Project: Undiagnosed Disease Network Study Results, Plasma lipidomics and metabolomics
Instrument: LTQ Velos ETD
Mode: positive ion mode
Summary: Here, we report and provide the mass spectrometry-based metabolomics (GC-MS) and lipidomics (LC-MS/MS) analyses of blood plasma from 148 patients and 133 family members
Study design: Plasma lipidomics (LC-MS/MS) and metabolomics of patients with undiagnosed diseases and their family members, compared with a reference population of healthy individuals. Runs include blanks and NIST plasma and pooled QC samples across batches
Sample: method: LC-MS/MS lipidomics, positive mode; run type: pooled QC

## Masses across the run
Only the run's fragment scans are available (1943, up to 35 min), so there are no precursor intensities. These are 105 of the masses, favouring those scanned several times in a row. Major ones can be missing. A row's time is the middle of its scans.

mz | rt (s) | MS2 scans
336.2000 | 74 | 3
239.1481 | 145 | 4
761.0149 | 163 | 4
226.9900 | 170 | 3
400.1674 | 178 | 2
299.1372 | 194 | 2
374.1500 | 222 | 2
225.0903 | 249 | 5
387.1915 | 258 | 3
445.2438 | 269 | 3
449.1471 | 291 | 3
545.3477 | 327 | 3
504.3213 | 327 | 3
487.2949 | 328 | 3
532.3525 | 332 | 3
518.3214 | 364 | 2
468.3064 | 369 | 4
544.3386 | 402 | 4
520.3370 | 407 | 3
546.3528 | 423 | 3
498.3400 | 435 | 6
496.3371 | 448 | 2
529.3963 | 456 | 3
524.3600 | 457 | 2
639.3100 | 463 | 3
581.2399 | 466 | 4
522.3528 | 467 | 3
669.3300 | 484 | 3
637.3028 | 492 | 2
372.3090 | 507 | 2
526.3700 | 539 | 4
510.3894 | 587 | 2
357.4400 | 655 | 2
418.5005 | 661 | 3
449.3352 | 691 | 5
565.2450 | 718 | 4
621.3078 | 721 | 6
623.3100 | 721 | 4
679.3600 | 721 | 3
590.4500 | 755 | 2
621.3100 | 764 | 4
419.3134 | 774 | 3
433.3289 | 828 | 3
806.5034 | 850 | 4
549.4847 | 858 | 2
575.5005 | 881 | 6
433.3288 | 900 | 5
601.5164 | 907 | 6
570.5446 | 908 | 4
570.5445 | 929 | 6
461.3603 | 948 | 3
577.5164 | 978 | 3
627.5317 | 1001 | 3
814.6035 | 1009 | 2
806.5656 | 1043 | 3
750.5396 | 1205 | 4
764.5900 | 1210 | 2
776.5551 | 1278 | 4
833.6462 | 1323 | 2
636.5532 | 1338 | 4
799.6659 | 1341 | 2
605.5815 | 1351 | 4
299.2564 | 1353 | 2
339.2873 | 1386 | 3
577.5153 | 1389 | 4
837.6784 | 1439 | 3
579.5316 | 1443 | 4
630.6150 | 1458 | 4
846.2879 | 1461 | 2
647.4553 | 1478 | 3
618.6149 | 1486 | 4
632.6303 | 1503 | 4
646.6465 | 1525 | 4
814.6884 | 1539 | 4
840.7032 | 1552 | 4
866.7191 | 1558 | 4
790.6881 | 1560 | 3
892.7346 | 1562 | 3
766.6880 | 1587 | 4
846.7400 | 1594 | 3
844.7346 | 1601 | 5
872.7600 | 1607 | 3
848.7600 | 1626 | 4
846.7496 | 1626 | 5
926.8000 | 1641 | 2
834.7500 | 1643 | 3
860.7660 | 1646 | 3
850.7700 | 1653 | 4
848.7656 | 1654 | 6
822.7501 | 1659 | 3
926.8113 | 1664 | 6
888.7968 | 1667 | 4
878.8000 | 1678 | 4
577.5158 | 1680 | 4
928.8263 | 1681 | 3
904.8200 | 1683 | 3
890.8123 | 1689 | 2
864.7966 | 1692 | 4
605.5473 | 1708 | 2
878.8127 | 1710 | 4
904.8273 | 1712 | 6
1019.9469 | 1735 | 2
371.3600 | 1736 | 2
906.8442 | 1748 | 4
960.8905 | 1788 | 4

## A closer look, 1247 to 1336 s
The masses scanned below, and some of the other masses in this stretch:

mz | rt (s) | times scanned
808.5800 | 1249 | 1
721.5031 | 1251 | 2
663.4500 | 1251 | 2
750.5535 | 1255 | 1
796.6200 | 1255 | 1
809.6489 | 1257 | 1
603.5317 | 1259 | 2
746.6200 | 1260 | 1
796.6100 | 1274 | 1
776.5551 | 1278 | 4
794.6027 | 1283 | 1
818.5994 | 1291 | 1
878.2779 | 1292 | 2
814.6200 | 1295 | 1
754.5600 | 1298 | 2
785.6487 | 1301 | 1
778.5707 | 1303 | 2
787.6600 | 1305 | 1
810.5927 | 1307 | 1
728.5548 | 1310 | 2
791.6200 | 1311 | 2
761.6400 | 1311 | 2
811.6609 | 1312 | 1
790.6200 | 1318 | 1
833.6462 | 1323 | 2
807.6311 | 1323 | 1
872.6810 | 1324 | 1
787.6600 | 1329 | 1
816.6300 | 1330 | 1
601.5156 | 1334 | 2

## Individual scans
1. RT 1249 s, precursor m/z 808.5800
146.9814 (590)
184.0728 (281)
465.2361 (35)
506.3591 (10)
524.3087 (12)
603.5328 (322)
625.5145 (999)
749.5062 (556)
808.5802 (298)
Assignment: Best ion formula, uncertain: C44H84NNaO8P+. Estimated probability 0.64.
Assigned peaks: m/z 146.9814 C2H5NaO4P+; m/z 603.5328 C39H71O4+; m/z 749.5062 C41H75NaO8P+ (loss of C3H9N); m/z 808.5802 precursor

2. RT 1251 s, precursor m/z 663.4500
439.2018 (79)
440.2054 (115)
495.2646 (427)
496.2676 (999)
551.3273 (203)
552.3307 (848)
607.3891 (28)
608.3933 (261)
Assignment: Likely Tris(2,4-di-tert-butylphenyl)phosphate, CC(C)(C)c1ccc(OP(=O)(Oc2ccc(C(C)(C)C)cc2C(C)(C)C)Oc2ccc(C(C)(C)C)cc2C(C)(C)C)c(C(C)(C)C)c1 (C42H63O4P, [M+H]+). Much of the strong signal is not assigned to this ion.

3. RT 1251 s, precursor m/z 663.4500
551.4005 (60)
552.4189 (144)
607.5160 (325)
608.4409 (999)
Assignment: Ion formula C42H64O4P+; adduct and structure open. This scan alone may not settle the call.

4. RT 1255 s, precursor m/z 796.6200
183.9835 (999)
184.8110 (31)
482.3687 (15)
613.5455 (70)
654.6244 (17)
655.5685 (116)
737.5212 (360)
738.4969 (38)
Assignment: Best ion formula, uncertain: C46H87NO7P+. This scan alone may not settle the call. Much of the strong signal is not assigned to this ion.

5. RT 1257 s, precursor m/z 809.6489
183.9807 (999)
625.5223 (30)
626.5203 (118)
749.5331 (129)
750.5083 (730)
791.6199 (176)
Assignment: Best ion formula, uncertain: C47H90N2O6P+. This scan alone may not settle the call.

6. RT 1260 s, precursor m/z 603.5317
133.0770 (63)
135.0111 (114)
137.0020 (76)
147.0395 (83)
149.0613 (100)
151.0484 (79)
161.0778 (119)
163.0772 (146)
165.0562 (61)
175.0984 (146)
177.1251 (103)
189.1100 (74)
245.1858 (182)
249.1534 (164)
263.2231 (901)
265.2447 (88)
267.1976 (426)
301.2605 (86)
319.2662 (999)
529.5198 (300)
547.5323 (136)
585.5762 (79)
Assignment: Best ion formula, uncertain: C39H71O4+.

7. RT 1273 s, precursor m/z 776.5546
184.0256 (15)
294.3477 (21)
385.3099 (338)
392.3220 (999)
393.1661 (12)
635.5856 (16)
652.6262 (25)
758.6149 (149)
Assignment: Ion formula C45H79NO7P+; adduct and structure open. This scan alone may not settle the call.

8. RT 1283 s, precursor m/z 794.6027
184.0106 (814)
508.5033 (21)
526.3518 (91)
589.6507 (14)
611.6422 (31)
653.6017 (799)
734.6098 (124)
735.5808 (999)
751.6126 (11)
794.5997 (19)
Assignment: Best ion formula, uncertain: C46H85NO7P+. This scan alone may not settle the call. Much of the strong signal is not assigned to this ion.

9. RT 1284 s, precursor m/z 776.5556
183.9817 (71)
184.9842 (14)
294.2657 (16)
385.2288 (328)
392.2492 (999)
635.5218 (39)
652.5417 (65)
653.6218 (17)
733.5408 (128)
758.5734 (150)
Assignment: Ion formula C45H79NO7P+; adduct and structure open. Estimated probability 0.97. Likely class: Glycerophospholipids. This scan alone may not settle the call.
Assigned peaks: m/z 652.5417 C39H75NO4P+ (loss of C6H4O3)

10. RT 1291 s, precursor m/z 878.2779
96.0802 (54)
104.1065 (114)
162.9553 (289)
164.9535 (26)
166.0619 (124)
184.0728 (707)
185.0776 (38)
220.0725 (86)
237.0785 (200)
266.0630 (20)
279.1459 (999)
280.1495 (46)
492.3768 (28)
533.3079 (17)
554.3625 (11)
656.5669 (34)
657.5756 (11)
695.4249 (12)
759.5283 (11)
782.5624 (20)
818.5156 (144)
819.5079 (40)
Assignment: By mass alone: 104.1065 C5H14NO+, 96.0802 C6H10N+.

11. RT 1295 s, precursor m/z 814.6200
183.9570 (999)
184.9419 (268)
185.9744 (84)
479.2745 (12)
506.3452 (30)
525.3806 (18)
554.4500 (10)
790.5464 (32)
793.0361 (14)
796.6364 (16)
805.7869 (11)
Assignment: Best ion formula, uncertain: C46H87NO8P+. The selected precursor is its M+2 isotope peak.

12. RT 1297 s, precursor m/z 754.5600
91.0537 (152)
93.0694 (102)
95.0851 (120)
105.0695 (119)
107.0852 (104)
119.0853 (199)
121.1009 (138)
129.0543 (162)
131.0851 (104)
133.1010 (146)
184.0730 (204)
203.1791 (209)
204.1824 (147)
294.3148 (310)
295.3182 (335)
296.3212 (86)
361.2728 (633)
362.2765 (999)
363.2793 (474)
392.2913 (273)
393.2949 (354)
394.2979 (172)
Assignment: By mass alone: 133.1010 C10H13+, 131.0851 C10H11+, 129.0543 C6H9O3+, 121.1009 C9H13+, 119.0853 C9H11+, 107.0852 C8H11+, 105.0695 C8H9+, 95.0851 C7H11+, 93.0694 C7H9+, 91.0537 C7H7+.

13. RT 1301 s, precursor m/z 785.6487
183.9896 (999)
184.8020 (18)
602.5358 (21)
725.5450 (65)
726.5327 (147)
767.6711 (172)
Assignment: Best ion formula, uncertain: C45H90N2O6P+. This scan alone may not settle the call.

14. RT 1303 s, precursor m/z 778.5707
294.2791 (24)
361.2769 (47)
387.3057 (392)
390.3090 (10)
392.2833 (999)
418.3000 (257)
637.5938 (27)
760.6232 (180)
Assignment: Best ion formula, uncertain: C45H81NO7P+. This scan alone may not settle the call. Estimated probability 0.70.

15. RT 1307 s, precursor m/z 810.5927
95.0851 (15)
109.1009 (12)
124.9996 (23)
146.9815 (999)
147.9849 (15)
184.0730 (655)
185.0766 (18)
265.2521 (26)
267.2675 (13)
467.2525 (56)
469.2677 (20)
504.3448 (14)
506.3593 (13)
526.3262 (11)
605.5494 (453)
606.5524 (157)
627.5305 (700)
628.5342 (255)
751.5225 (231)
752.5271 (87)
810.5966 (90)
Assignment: Ion formula C44H86NNaO8P+; adduct and structure open. This scan alone may not settle the call. Estimated probability 0.93.
Assigned peaks: m/z 146.9815 C2H5NaO4P+; m/z 467.2525 C23H41NaO6P+; m/z 605.5494 C39H73O4+; m/z 627.5305 C39H72NaO4+ (loss of C5H14NO4P); m/z 751.5225 C41H77NaO8P+ (loss of C3H9N); m/z 810.5966 precursor

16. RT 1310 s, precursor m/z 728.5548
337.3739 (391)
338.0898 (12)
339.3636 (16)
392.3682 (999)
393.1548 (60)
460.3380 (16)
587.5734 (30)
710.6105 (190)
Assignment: Ion formula C41H79NO7P+; adduct and structure open. This scan alone may not settle the call.

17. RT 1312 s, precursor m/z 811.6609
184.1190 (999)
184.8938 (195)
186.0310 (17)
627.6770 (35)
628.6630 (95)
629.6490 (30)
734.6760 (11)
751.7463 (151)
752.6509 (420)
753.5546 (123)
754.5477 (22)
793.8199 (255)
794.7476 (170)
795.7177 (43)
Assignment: Ion formula C47H92N2O6P+; adduct and structure open. This scan alone may not settle the call.

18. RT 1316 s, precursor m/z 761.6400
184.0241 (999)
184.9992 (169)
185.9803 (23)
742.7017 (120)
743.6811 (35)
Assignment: Best ion formula, uncertain: C43H88N2O6P+. The selected precursor is its M+2 isotope peak.

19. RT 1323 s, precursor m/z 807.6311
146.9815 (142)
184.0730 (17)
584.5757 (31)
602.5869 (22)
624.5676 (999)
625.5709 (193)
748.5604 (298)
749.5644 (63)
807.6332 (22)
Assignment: A weak lead: SM 40:2;O2, C45H89N2O6P, [M+Na]+. Estimated probability 0.50.
Assigned peaks: m/z 146.9815 C2H5NaO4P+; m/z 748.5604 C42H80NNaO6P+ (loss of C3H9N); m/z 807.6332 precursor

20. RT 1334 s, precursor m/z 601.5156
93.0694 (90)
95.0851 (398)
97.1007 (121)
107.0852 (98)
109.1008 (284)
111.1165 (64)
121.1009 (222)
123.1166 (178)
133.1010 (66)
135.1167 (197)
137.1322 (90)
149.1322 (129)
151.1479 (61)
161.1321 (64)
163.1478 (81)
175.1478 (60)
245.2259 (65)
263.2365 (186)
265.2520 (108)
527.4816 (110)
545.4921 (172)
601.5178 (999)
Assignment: Best ion formula, uncertain: C39H69O4+. Estimated probability 0.85.
Assigned peaks: m/z 93.0694 C7H9+; m/z 95.0851 C7H11+; m/z 97.1007 C7H13+; m/z 107.0852 C8H11+; m/z 109.1008 C8H13+; m/z 111.1165 C8H15+; m/z 121.1009 C9H13+; m/z 123.1166 C9H15+; m/z 133.1010 C10H13+; m/z 135.1167 C10H15+; m/z 137.1322 C10H17+; m/z 149.1322 C11H17+; m/z 151.1479 C11H19+; m/z 161.1321 C12H17+; m/z 163.1478 C12H19+; m/z 175.1478 C13H19+; m/z 245.2259 C18H29+; m/z 263.2365 C18H31O+; m/z 265.2520 C18H33O+; m/z 527.4816 C36H63O2+ (loss of C3H6O2); m/z 545.4921 C36H65O3+ (loss of C3H4O); m/z 601.5178 precursor

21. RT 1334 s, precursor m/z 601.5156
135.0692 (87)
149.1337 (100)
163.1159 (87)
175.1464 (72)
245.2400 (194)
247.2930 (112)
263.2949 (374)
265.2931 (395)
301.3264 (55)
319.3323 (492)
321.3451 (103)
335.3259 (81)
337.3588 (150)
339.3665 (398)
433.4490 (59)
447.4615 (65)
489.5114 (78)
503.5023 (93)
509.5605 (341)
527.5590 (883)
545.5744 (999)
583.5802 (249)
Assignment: Best ion formula, uncertain: C39H69O4+. This scan alone may not settle the call. Much of the strong signal is not assigned to this ion.

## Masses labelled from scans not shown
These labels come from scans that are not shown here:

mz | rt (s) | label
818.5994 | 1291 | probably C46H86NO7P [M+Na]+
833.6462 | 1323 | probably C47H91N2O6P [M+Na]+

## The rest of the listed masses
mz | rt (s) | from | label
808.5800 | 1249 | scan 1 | tentatively C44H84NNaO8P+
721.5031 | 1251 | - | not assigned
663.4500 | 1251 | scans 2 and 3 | likely Tris(2,4-di-tert-butylphenyl)phosphate, C42H63O4P [M+H]+ (the spectrum may be mixed), usually a lab contaminant
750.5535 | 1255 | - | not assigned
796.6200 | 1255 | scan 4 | tentatively C46H87NO7P+ (the spectrum may be mixed)
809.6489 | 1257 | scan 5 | tentatively C47H90N2O6P+
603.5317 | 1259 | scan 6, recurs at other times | tentatively C39H71O4+ (perhaps background, or a peak's tail)
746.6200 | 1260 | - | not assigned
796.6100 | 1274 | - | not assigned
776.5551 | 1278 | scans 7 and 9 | probably C45H79NO7P+
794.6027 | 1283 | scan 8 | tentatively C46H85NO7P+ (the spectrum may be mixed)
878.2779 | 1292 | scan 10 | not assigned
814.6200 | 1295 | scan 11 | perhaps an isotope peak of C46H87NO8P+
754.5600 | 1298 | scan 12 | not assigned
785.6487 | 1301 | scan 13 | tentatively C45H90N2O6P+
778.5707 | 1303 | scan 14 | tentatively C45H81NO7P+
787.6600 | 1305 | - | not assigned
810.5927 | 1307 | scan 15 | probably C44H86NNaO8P+
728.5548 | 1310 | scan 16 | probably C41H79NO7P+
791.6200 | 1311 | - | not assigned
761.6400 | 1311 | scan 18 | perhaps an isotope peak of C43H88N2O6P+
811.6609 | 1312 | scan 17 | probably C47H92N2O6P+
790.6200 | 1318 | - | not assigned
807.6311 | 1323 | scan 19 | tentatively SM 40:2;O2, C45H89N2O6P [M+Na]+
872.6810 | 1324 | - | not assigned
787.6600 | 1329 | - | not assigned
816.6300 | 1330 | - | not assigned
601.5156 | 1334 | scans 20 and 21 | tentatively C39H69O4+